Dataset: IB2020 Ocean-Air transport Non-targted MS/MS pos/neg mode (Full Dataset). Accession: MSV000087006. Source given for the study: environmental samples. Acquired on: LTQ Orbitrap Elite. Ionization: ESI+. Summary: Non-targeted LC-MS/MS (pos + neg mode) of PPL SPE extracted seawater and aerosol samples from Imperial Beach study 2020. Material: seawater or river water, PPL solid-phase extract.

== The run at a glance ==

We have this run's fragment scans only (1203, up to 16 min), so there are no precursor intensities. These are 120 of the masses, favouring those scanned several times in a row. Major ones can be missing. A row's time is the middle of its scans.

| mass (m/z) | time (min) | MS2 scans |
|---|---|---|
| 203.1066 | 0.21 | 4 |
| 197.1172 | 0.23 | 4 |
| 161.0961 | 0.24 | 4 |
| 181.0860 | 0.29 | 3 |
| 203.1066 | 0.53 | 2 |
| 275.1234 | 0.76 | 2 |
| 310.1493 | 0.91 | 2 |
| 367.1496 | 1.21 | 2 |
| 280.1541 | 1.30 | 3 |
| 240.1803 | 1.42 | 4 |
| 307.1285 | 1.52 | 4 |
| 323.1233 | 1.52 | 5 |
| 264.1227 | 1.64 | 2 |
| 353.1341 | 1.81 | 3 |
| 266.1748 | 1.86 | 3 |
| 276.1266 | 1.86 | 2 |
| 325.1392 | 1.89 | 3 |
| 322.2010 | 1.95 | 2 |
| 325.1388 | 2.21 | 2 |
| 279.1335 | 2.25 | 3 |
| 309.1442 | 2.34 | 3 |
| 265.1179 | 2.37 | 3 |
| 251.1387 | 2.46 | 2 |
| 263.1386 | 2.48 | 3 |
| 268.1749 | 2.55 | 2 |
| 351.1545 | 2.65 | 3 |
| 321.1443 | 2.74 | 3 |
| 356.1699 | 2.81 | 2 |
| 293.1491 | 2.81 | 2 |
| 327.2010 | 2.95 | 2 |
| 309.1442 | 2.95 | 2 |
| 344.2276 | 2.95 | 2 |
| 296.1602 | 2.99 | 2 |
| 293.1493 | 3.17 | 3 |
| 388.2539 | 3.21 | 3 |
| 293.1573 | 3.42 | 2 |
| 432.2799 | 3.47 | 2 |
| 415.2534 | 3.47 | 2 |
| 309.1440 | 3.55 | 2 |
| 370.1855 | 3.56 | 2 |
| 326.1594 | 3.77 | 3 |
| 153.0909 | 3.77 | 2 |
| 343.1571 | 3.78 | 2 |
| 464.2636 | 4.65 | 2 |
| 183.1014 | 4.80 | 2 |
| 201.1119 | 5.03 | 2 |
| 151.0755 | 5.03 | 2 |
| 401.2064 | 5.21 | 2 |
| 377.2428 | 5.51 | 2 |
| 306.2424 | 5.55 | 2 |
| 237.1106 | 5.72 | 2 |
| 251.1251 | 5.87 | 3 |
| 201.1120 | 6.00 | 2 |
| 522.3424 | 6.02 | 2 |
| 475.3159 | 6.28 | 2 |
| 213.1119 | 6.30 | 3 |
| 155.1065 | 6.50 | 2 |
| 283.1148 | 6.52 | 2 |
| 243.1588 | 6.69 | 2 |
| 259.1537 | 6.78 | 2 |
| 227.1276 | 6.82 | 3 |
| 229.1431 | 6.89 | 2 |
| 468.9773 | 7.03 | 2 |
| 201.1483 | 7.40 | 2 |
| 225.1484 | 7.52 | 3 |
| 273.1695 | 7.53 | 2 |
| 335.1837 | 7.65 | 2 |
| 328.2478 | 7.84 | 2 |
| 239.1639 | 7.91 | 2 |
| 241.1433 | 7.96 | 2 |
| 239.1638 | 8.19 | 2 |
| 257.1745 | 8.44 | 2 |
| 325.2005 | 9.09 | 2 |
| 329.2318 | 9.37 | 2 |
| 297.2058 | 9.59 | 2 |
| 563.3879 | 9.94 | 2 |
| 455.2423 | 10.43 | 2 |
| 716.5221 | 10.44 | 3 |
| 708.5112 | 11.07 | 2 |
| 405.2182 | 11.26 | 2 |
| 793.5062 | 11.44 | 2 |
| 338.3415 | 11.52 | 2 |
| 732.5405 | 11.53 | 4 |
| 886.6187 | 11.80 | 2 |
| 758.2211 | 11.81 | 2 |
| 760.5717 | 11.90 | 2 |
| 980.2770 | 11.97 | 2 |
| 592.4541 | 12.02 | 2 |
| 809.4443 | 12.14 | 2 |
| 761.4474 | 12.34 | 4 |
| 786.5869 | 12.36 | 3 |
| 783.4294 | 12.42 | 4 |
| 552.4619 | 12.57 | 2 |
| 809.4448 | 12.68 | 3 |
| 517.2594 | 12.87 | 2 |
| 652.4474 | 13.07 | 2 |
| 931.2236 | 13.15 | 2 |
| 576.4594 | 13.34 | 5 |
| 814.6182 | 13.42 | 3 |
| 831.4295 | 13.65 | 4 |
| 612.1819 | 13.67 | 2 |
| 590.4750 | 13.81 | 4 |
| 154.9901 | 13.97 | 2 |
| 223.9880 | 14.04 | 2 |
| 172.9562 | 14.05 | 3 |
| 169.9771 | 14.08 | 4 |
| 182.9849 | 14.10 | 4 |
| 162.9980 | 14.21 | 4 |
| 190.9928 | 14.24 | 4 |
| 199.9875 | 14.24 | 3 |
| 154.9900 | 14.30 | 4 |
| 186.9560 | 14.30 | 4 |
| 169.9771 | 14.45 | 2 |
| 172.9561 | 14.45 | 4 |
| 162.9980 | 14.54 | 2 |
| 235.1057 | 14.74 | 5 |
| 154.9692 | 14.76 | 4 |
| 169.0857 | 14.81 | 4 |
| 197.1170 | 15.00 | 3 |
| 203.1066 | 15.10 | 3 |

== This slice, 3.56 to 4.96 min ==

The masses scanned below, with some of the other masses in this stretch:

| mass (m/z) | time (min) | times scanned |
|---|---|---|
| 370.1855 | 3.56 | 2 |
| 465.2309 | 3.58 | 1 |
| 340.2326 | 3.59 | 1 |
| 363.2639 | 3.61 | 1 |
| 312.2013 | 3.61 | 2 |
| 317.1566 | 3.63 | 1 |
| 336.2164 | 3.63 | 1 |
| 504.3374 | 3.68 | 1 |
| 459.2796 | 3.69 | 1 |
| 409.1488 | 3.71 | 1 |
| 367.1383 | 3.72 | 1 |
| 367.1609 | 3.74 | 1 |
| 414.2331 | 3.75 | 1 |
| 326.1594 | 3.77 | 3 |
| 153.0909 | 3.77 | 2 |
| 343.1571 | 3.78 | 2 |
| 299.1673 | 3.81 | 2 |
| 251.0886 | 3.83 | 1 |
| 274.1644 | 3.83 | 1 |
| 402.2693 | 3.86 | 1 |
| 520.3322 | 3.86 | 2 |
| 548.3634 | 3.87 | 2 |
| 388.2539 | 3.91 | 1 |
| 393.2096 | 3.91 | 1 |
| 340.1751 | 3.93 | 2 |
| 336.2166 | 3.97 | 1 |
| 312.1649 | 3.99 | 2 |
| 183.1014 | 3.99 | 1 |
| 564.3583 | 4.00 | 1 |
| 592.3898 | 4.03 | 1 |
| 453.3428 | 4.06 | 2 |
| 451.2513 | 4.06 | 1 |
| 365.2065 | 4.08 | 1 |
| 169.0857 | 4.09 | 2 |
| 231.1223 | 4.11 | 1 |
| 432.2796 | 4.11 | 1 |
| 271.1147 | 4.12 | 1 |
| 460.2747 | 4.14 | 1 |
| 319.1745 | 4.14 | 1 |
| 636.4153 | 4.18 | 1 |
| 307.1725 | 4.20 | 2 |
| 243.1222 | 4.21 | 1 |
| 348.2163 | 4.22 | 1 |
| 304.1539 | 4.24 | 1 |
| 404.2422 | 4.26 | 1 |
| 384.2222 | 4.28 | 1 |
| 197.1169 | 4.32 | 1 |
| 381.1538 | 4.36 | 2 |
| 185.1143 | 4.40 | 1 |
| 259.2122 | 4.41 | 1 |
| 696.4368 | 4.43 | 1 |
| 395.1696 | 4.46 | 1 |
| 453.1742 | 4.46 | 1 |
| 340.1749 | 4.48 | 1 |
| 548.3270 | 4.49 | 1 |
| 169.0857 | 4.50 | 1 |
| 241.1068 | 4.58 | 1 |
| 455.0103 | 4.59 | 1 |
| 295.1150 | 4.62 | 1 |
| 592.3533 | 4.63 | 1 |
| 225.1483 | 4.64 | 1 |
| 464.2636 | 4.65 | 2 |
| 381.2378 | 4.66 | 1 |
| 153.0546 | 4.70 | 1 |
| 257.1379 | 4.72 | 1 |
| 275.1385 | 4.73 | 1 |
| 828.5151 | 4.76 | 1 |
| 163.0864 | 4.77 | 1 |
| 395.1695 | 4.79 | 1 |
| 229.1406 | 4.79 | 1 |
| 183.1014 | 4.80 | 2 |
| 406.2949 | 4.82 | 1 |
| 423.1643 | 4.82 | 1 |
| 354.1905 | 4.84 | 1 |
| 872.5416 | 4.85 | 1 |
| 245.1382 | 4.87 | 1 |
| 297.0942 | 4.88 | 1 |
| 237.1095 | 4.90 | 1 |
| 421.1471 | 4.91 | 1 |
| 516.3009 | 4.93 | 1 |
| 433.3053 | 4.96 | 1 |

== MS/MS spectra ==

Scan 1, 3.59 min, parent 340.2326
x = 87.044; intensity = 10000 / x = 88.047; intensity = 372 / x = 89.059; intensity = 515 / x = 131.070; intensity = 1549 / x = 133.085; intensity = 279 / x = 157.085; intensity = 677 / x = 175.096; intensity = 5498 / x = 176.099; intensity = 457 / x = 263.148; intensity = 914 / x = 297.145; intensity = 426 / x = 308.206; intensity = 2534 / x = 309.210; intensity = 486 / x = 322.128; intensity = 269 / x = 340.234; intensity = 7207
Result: Formula candidates: C15H34NO7+, score 0.62. Under C15H34NO7+: fragment formulas: 308.206 C14H30NO6+, 263.148 C12H23O6+, 175.096 C8H15O4+, 157.085 C8H13O3+, 131.070 C6H11O3+, 89.059 C4H9O2+, 87.044 C4H7O2+. Losses from the precursor: CH4O to 308.206.

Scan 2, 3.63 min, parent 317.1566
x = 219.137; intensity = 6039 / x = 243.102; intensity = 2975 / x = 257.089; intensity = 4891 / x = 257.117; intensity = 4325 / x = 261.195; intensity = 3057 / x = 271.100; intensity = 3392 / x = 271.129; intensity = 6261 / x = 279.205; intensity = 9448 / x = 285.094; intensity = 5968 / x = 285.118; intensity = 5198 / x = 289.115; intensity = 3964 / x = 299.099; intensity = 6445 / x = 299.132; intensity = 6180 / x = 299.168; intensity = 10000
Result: No annotation.

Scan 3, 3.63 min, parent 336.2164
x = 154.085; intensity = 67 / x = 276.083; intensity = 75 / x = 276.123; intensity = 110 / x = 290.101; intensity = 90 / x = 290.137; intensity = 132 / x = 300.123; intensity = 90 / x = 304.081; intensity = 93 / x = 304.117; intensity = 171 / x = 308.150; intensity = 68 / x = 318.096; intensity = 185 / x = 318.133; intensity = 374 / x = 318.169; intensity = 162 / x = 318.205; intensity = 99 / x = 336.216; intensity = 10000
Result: Likely calcium adduct ion: CaC13H34N3O4+.

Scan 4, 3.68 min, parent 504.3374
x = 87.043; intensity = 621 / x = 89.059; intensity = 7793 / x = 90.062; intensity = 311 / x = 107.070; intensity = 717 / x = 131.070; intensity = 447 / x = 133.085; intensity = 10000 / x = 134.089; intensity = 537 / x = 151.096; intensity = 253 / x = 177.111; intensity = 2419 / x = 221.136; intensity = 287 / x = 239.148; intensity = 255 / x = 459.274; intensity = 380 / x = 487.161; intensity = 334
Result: [M+NH4]+ of C22H46O11; best candidate, uncertain: CCOCCOCCOCCOCCOCCOCCOCCOCCOCCOCCO.
Peak formulas, by exact mass: 87.043 C4H7O2+ | 89.059 C4H9O2+ | 107.070 C4H11O3+ | 131.070 C6H11O3+ | 133.085 C6H13O3+ | 177.111 C8H17O4+
Possible structures for C22H46O11 [M+NH4]+ (probability): CCOCCOCCOCCOCCOCCOCCOCCOCCOCCOCCO: 63% | OCCOCCOCCOCCOCCCCOCCOCCOCCOCCOCCO: 3% | other: 34%

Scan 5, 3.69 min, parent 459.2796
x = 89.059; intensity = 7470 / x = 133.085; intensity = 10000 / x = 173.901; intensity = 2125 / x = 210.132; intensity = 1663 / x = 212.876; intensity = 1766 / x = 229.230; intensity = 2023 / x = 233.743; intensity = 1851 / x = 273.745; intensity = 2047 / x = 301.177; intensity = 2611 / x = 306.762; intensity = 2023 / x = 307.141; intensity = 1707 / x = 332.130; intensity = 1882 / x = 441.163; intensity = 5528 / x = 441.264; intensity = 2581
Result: [M+H]+ of C20H42O11, probably decaethylene glycol, OCCOCCOCCOCCOCCOCCOCCOCCOCCOCCO.

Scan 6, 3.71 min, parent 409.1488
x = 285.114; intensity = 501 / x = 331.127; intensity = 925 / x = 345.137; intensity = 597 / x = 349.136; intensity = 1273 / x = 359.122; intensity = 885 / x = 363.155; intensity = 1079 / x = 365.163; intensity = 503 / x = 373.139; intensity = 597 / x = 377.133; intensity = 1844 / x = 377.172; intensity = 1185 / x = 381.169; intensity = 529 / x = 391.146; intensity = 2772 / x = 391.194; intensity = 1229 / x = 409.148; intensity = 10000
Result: Best ion formula, uncertain: C20H25O9+.

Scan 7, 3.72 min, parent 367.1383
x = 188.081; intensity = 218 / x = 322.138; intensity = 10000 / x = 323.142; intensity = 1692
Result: Composition C18H23O8+; not identified further. A better scan would help confirm this.

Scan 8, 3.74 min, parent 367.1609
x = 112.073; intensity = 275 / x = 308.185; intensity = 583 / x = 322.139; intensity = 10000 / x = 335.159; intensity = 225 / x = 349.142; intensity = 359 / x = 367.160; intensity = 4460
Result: Best ion formula, uncertain: C16H23N4O6+. A better scan would help confirm this.
Peak formulas, by exact mass: 322.139 C15H20N3O5+ | 367.160 precursor

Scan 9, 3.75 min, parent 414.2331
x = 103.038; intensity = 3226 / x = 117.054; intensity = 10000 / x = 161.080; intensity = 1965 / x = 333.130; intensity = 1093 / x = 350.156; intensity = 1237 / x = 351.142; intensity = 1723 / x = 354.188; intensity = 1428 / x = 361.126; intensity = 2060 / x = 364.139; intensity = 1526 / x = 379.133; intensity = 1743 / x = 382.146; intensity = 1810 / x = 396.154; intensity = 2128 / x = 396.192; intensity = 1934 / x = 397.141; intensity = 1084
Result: Composition C17H36NO10+; not identified further. A better scan would help confirm this.

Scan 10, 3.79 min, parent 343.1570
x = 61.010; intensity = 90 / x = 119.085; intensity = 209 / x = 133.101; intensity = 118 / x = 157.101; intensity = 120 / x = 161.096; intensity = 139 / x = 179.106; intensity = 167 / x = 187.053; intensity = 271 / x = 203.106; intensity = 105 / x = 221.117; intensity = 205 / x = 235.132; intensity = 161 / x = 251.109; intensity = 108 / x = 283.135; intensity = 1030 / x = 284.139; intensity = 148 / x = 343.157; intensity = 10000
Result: Formula candidates: C17H27O5S+, score 0.78. Under C17H27O5S+: fragment formulas: 283.135 C15H23O3S+, 251.109 C14H19O2S+, 235.132 C14H19O3+, 221.117 C13H17O3+, 203.106 C13H15O2+, 179.106 C11H15O2+, 161.096 C11H13O+, 157.101 C12H13+, 133.101 C10H13+, 119.085 C9H11+, 61.010 C2H5S+. Losses from the precursor: C2H4O2 to 283.135.

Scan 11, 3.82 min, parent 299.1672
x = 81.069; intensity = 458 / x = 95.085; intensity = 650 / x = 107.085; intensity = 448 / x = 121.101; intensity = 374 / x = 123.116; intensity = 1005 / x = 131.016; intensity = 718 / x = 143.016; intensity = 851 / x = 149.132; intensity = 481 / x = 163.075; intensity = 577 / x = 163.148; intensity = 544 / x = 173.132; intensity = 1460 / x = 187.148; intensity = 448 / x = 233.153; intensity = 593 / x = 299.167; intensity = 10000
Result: Best ion formula, uncertain: C16H27O3S+.
Peak formulas, by exact mass: 81.069 C6H9+ | 95.085 C7H11+ | 107.085 C8H11+ | 121.101 C9H13+ | 123.116 C9H15+ | 131.016 C5H7O2S+ | 143.016 C6H7O2S+ | 149.132 C11H17+ | 163.075 C10H11O2+ | 163.148 C12H19+ | 173.132 C13H17+ | 187.148 C14H19+ | 233.153 C15H21O2+ | 299.167 precursor

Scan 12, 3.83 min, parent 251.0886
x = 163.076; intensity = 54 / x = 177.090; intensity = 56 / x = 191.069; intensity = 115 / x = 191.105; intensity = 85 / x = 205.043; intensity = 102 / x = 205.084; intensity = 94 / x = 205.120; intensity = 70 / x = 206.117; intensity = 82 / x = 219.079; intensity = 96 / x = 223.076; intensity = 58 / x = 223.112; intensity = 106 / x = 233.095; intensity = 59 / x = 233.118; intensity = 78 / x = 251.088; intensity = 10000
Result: Composition C11H16NaO5+; not identified further. This ion alone may not settle the call.

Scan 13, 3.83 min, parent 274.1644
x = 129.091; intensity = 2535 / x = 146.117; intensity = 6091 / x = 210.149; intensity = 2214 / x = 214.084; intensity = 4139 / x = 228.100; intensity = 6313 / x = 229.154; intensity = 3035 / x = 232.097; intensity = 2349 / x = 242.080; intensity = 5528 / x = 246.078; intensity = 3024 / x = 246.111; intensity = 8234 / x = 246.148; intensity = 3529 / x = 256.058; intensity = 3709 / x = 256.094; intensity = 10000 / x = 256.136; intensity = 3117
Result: Best ion formula, uncertain: C13H24NO5+. This spectrum alone may not be enough to confirm it.

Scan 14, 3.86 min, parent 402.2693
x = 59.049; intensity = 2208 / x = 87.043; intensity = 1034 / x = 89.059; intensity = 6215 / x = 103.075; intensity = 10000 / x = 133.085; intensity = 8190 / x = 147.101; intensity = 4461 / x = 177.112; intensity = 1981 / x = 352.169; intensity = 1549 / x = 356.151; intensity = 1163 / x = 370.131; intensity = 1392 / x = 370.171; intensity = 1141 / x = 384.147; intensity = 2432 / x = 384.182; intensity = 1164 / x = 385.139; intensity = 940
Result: Likely formula C17H36O9 ([M+NH4]+, ion C17H40NO9+). Class: Organooxygen compounds.
Peak formulas, by exact mass: 59.049 C3H7O+ | 87.043 C4H7O2+ | 89.059 C4H9O2+ | 103.075 C5H11O2+ | 133.085 C6H13O3+ | 147.101 C7H15O3+ | 177.112 C8H17O4+
Possible structures for C17H36O9 [M+NH4]+ (probability): COCCOCCOCCOCCOCCOCCOCCOCCO: 48% | other: 52%

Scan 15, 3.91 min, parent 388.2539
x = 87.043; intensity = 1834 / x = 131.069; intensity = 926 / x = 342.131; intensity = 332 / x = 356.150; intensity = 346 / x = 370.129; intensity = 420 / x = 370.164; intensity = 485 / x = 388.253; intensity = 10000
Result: [M+NH4]+ of C16H34O9, probably Octaethylene glycol, OCCOCCOCCOCCOCCOCCOCCOCCO. A better scan would help confirm this.
Peak formulas, by exact mass: 87.043 C4H7O2+ | 131.069 C6H11O3+ | 388.253 precursor
Possible structures for C16H34O9 [M+NH4]+ (probability): Octaethylene glycol, OCCOCCOCCOCCOCCOCCOCCOCCO: 77% | other: 23%

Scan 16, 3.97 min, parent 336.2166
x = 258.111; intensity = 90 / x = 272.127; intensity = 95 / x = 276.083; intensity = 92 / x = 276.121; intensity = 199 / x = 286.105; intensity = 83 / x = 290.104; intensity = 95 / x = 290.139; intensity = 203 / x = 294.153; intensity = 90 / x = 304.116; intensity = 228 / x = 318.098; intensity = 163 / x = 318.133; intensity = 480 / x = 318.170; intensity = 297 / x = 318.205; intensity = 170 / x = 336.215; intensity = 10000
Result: Likely calcium adduct ion: CaC13H34N3O4+.

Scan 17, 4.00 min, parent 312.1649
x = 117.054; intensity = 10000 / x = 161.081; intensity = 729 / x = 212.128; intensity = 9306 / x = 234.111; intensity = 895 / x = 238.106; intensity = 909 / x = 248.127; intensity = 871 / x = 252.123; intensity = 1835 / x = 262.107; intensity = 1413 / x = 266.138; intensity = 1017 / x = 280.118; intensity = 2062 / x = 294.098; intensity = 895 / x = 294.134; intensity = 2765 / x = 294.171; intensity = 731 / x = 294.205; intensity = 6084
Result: Composition C12H26NO8+; not identified further. A better scan would help confirm this.
Peak formulas, by exact mass: 117.054 C5H9O3+ | 161.081 C7H13O4+ | 212.128 C11H18NO3+

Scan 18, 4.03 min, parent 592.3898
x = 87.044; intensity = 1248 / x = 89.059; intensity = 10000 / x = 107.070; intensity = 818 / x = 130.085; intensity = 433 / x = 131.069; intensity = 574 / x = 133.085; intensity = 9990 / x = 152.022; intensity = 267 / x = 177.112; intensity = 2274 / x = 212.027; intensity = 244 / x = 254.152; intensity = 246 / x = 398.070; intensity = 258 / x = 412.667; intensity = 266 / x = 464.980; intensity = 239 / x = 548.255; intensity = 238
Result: Likely formula C26H54O13 ([M+NH4]+, ion C26H58NO13+). Class: Organooxygen compounds.
Peak formulas, by exact mass: 87.044 C4H7O2+ | 89.059 C4H9O2+ | 107.070 C4H11O3+ | 131.069 C6H11O3+ | 133.085 C6H13O3+ | 177.112 C8H17O4+
Possible structures for C26H54O13 [M+NH4]+ (probability): CCOCCOCCOCCOCCOCCOCCOCCOCCOCCOCCOCCOCCO: 43% | OCCOCCOCCOCCOCCOCCCCOCCOCCOCCOCCOCCOCCO: 5% | other: 52%

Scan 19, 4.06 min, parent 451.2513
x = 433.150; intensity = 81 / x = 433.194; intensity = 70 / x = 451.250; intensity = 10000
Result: Best ion formula, uncertain: C19H40NaO10+. This ion alone may not settle the call.

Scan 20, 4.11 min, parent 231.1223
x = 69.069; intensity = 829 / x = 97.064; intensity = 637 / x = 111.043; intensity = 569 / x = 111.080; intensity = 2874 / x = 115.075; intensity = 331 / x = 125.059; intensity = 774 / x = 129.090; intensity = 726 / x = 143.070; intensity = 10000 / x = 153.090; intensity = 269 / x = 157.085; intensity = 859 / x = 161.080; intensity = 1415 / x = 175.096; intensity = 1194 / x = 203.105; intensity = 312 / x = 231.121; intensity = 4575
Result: Composition C11H19O5+; not identified further.
Peak formulas, by exact mass: 69.069 C5H9+ | 97.064 C6H9O+ | 111.043 C6H7O2+ | 111.080 C7H11O+ | 125.059 C7H9O2+ | 129.090 C7H13O2+ | 143.070 C7H11O3+ | 157.085 C8H13O3+ | 161.080 C7H13O4+ | 175.096 C8H15O4+ | 231.121 precursor

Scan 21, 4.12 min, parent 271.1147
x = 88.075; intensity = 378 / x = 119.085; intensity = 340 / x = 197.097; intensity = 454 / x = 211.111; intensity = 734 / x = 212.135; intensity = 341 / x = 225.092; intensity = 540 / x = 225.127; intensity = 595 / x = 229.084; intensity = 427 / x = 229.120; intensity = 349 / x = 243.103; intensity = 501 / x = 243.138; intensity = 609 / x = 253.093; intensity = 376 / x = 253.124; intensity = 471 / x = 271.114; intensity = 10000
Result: Fragments with one fitting formula: 119.085 C9H11+, 88.075 C4H10NO+.

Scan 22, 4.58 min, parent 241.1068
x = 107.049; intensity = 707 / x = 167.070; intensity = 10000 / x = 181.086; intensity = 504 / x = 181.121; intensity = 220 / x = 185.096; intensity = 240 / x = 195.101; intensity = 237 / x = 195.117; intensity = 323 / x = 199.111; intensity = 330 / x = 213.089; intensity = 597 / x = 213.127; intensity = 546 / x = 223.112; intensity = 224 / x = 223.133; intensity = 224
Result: Formula candidates: C12H17O5+, score 0.76. If right, neutral C12H16O5, [M+H]+. Under C12H17O5+: assigned product ions: 181.086 C10H13O3+, 167.070 C9H11O3+, 107.049 C7H7O+.

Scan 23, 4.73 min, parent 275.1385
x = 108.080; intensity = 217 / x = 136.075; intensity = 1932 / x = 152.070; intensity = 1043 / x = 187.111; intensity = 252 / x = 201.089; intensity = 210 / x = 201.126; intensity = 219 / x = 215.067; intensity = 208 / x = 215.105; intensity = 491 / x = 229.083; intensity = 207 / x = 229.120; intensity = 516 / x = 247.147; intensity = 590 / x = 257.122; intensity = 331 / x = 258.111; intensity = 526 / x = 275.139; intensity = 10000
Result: Best ion formula, uncertain: C15H19N2O3+.
Peak formulas, by exact mass: 108.080 C7H10N+ | 136.075 C8H10NO+ | 152.070 C8H10NO2+ | 187.111 C13H15O+ | 201.126 C14H17O+ | 258.111 C15H16NO3+ | 275.139 precursor

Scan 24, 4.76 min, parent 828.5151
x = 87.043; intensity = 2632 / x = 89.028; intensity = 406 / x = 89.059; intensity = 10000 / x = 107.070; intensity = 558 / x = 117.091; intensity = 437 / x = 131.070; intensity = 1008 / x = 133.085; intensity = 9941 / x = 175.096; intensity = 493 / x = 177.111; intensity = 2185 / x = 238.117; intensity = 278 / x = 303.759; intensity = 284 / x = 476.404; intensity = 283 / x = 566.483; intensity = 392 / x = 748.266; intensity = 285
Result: [M+NH4]+ of C36H74O19; best candidate, uncertain: OCCOCCOCCOCCOCCOCCOCCOCCOCCOCCOCCOCCOCCOCCOCCOCCOCCOCCO.
Peak formulas, by exact mass: 87.043 C4H7O2+ | 89.059 C4H9O2+ | 107.070 C4H11O3+ | 117.091 C6H13O2+ | 131.070 C6H11O3+ | 133.085 C6H13O3+ | 175.096 C8H15O4+ | 177.111 C8H17O4+
Possible structures for C36H74O19 [M+NH4]+ (probability): OCCOCCOCCOCCOCCOCCOCCOCCOCCOCCOCCOCCOCCOCCOCCOCCOCCOCCO: 69% | other: 31%

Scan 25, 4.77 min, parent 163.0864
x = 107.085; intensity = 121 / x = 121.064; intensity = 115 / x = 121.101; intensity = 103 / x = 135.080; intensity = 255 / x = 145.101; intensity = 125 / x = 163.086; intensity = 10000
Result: Composition C9H11N2O+; not identified further.

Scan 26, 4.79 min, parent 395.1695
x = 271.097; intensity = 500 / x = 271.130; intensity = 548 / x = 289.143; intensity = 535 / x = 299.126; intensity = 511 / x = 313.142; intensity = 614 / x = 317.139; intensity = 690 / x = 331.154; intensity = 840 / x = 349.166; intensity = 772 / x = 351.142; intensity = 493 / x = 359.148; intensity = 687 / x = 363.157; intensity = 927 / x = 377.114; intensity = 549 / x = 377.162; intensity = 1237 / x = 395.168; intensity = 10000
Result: Composition C20H27O8+; not identified further. A better scan would help confirm this.

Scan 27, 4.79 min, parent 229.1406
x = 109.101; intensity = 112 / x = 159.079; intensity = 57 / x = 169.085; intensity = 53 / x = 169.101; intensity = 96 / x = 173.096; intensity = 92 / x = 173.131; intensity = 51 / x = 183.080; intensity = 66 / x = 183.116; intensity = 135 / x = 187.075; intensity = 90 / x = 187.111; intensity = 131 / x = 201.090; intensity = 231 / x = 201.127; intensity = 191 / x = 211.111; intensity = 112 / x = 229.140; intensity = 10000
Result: Composition C10H22NaO4+; not identified further. This ion alone may not settle the call.

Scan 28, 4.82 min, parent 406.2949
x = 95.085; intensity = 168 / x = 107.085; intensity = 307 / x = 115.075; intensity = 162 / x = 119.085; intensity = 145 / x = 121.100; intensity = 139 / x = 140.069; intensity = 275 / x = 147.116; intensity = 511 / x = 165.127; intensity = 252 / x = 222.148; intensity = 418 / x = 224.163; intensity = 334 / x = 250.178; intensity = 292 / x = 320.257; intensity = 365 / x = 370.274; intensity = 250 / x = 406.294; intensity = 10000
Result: Composition C24H40NO4+; not identified further.
Peak formulas, by exact mass: 95.085 C7H11+ | 107.085 C8H11+ | 115.075 C6H11O2+ | 119.085 C9H11+ | 121.100 C9H13+ | 140.069 C7H10NO2+ | 147.116 C11H15+ | 165.127 C11H17O+ | 222.148 C13H20NO2+ | 224.163 C13H22NO2+ | 250.178 C15H24NO2+ | 320.257 C20H34NO2+ | 406.294 precursor

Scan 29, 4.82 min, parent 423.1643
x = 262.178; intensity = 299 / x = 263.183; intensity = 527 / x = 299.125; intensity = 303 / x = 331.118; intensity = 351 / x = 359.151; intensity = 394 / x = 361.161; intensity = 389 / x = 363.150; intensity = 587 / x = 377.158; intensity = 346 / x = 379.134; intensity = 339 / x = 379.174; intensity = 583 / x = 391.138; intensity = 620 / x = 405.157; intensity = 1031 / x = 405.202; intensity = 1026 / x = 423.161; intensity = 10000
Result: Composition C21H27O9+; not identified further.

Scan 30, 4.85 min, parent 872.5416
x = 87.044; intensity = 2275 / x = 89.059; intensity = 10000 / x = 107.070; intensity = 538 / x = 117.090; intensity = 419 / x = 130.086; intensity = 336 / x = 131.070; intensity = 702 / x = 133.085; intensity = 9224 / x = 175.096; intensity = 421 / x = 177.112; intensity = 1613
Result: [M+NH4]+ of C38H78O20, probably OCCOCCOCCOCCOCCOCCOCCOCCOCCOCCOCCOCCOCCOCCOCCOCCOCCOCCOCCO. Class: Organooxygen compounds.
Peak formulas, by exact mass: 87.044 C4H7O2+ | 89.059 C4H9O2+ (piece *CCOCCO) | 107.070 C4H11O3+ (piece *OCCOCCO) | 117.090 C6H13O2+ | 131.070 C6H11O3+ | 133.085 C6H13O3+ (piece *CCOCCOCCO) | 175.096 C8H15O4+ | 177.112 C8H17O4+ (piece *CCOCCOCCOCCO)
Possible structures for C38H78O20 [M+NH4]+ (probability): OCCOCCOCCOCCOCCOCCOCCOCCOCCOCCOCCOCCOCCOCCOCCOCCOCCOCCOCCO: 73% | other: 27%

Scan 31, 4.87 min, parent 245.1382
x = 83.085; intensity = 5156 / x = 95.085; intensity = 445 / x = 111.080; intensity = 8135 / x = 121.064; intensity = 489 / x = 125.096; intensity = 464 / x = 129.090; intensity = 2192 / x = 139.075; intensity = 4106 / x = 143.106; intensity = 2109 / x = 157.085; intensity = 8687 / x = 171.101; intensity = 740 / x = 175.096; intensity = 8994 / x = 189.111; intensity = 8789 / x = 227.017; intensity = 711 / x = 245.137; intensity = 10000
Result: Likely formula C12H20O5 ([M+H]+, ion C12H21O5+).
Peak formulas, by exact mass: 83.085 C6H11+ | 95.085 C7H11+ | 111.080 C7H11O+ | 121.064 C8H9O+ | 125.096 C8H13O+ | 129.090 C7H13O2+ | 139.075 C8H11O2+ | 143.106 C8H15O2+ | 157.085 C8H13O3+ | 171.101 C9H15O3+ | 175.096 C8H15O4+ | 189.111 C9H17O4+ | 245.137 precursor

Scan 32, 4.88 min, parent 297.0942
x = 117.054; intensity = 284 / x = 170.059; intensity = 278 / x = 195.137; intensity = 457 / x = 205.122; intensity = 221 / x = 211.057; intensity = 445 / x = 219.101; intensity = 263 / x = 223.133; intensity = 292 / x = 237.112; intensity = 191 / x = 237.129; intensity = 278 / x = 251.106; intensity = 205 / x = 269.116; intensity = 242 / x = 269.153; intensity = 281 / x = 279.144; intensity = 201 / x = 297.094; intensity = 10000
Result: Best ion formula, uncertain: C12H18NaO7+. This ion alone may not settle the call.

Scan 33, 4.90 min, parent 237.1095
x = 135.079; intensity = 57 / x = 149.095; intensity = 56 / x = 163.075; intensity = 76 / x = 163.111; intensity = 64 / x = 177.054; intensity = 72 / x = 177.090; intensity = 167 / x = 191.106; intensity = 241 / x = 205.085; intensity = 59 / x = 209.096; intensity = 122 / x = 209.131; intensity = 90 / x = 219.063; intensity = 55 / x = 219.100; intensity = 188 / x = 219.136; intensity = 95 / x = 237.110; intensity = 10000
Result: Fragments with one fitting formula: 135.079 C9H11O+.

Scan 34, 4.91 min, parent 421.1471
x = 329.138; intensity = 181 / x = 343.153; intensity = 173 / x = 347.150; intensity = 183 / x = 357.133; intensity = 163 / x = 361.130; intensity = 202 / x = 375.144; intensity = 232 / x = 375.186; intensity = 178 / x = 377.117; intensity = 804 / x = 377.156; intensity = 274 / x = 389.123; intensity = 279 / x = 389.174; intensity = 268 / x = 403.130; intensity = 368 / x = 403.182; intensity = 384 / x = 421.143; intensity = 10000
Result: Losses from the precursor: CO2 to 377.156.

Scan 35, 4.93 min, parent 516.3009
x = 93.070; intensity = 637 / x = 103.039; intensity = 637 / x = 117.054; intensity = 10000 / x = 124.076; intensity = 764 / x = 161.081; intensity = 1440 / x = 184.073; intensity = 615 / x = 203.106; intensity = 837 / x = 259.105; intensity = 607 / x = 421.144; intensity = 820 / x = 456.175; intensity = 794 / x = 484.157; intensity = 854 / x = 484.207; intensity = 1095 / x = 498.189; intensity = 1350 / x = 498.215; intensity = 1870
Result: Likely formula C22H42O12 ([M+NH4]+, ion C22H46NO12+). Class: Carboxylic acids and derivatives. A better scan would help confirm this.
Peak formulas, by exact mass: 93.070 C7H9+ | 103.039 C4H7O3+ | 117.054 C5H9O3+ | 203.106 C13H15O2+
Possible structures for C22H42O12 [M+NH4]+ (probability): CCOC(=O)CCOCCOCCOCCOCCOCCOCCOCCOCC(=O)OC: 42% | other: 58%

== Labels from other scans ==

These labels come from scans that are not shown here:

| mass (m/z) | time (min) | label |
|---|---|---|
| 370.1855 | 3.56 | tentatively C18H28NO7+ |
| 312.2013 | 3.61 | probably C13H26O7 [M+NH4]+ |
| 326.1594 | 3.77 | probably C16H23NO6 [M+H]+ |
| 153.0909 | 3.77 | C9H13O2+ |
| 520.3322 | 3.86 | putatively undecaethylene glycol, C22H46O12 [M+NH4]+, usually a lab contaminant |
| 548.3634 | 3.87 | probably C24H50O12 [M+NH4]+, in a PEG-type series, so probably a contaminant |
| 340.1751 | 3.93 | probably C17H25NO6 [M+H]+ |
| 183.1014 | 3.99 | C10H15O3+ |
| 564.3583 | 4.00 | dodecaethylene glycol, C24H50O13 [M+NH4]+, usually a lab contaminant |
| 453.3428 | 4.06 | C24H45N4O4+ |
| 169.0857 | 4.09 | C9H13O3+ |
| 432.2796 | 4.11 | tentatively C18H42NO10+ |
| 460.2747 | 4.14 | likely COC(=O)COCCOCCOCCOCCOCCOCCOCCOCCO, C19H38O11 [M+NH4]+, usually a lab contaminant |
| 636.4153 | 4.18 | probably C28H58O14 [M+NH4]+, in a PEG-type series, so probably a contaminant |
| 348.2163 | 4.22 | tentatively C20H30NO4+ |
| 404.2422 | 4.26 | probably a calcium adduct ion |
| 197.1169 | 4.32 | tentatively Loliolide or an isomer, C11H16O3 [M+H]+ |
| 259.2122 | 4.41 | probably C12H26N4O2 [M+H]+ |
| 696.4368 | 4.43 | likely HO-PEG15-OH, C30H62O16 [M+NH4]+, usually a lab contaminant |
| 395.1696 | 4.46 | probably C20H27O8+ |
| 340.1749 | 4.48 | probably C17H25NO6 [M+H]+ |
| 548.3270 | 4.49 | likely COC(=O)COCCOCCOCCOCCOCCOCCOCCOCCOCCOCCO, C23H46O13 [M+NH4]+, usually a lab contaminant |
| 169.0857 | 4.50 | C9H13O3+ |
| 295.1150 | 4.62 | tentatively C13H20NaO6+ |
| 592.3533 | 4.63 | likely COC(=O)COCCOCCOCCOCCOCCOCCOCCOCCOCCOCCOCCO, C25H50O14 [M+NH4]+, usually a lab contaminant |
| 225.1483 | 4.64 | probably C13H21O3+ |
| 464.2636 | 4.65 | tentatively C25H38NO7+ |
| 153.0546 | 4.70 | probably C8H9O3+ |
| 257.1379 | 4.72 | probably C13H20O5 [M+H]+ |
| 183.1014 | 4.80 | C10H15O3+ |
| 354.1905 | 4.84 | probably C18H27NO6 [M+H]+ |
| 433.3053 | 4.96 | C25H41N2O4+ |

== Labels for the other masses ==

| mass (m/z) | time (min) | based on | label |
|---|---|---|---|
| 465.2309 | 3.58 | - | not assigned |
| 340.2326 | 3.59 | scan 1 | not assigned |
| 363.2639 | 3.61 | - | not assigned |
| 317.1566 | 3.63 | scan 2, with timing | probably [M+Na]+ of the molecule that gives 312.2013 (C13H26O7) |
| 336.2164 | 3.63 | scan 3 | probably a calcium adduct ion |
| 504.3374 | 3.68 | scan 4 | tentatively CCOCCOCCOCCOCCOCCOCCOCCOCCOCCOCCO, C22H46O11 [M+NH4]+, usually a lab contaminant |
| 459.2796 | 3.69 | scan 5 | likely decaethylene glycol, C20H42O11 [M+H]+, usually a lab contaminant |
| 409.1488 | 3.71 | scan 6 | tentatively C20H25O9+ |
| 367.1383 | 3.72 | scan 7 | probably C18H23O8+ |
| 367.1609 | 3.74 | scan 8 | tentatively C16H23N4O6+ |
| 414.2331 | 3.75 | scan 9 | probably C17H36NO10+ |
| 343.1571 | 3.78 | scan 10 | not assigned |
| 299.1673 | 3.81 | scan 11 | tentatively C16H27O3S+ |
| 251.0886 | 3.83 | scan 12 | probably C11H16NaO5+ |
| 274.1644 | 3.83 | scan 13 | tentatively C13H24NO5+ |
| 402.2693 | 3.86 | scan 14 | probably C17H36O9 [M+NH4]+ |
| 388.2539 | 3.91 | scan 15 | likely Octaethylene glycol, C16H34O9 [M+NH4]+, usually a lab contaminant |
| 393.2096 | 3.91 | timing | probably [M+Na]+ of the molecule that gives 388.2539 (likely Octaethylene glycol), usually a lab contaminant |
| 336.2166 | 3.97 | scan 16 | probably a calcium adduct ion |
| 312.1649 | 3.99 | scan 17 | probably C12H26NO8+ |
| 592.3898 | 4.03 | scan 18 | probably C26H54O13 [M+NH4]+, in a PEG-type series, so probably a contaminant |
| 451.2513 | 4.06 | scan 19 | tentatively C19H40NaO10+ |
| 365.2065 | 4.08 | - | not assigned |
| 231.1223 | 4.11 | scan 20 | C11H19O5+ |
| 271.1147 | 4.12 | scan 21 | not assigned |
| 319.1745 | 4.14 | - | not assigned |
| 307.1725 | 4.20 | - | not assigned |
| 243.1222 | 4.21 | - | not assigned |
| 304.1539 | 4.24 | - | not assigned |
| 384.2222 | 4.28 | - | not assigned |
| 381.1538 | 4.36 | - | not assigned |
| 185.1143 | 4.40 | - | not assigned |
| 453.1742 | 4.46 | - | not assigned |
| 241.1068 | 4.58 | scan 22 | not assigned |
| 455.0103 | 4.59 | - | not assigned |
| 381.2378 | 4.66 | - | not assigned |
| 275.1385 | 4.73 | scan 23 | tentatively C15H19N2O3+ |
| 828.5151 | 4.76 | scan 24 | tentatively OCCOCCOCCOCCOCCOCCOCCOCCOCCOCCOCCOCCOCCOCCOCCOCCOCCOCCO, C36H74O19 [M+NH4]+, usually a lab contaminant |
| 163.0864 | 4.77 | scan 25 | probably C9H11N2O+ |
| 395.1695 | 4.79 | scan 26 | probably C20H27O8+ |
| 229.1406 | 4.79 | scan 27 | probably C10H22NaO4+ |
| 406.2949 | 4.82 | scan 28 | C24H40NO4+ |
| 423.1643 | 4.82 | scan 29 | probably C21H27O9+ |
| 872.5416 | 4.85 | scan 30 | likely OCCOCCOCCOCCOCCOCCOCCOCCOCCOCCOCCOCCOCCOCCOCCOCCOCCOCCOCCO, C38H78O20 [M+NH4]+, usually a lab contaminant |
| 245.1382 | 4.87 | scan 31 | probably C12H20O5 [M+H]+ |
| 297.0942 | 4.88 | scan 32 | tentatively C12H18NaO7+ |
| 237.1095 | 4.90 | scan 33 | not assigned |
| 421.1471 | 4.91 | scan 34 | not assigned |
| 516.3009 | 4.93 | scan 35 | probably C22H42O12 [M+NH4]+ |

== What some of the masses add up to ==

- At 3.61 min, 2 masses probably come from one molecule, C13H26O7: 312.2013 [M+NH4]+ and 317.1566 [M+Na]+.
- At 3.91 min, 2 masses probably come from one molecule, likely Octaethylene glycol (C16H34O9), usually a lab contaminant: 388.2539 [M+NH4]+ and 393.2096 [M+Na]+.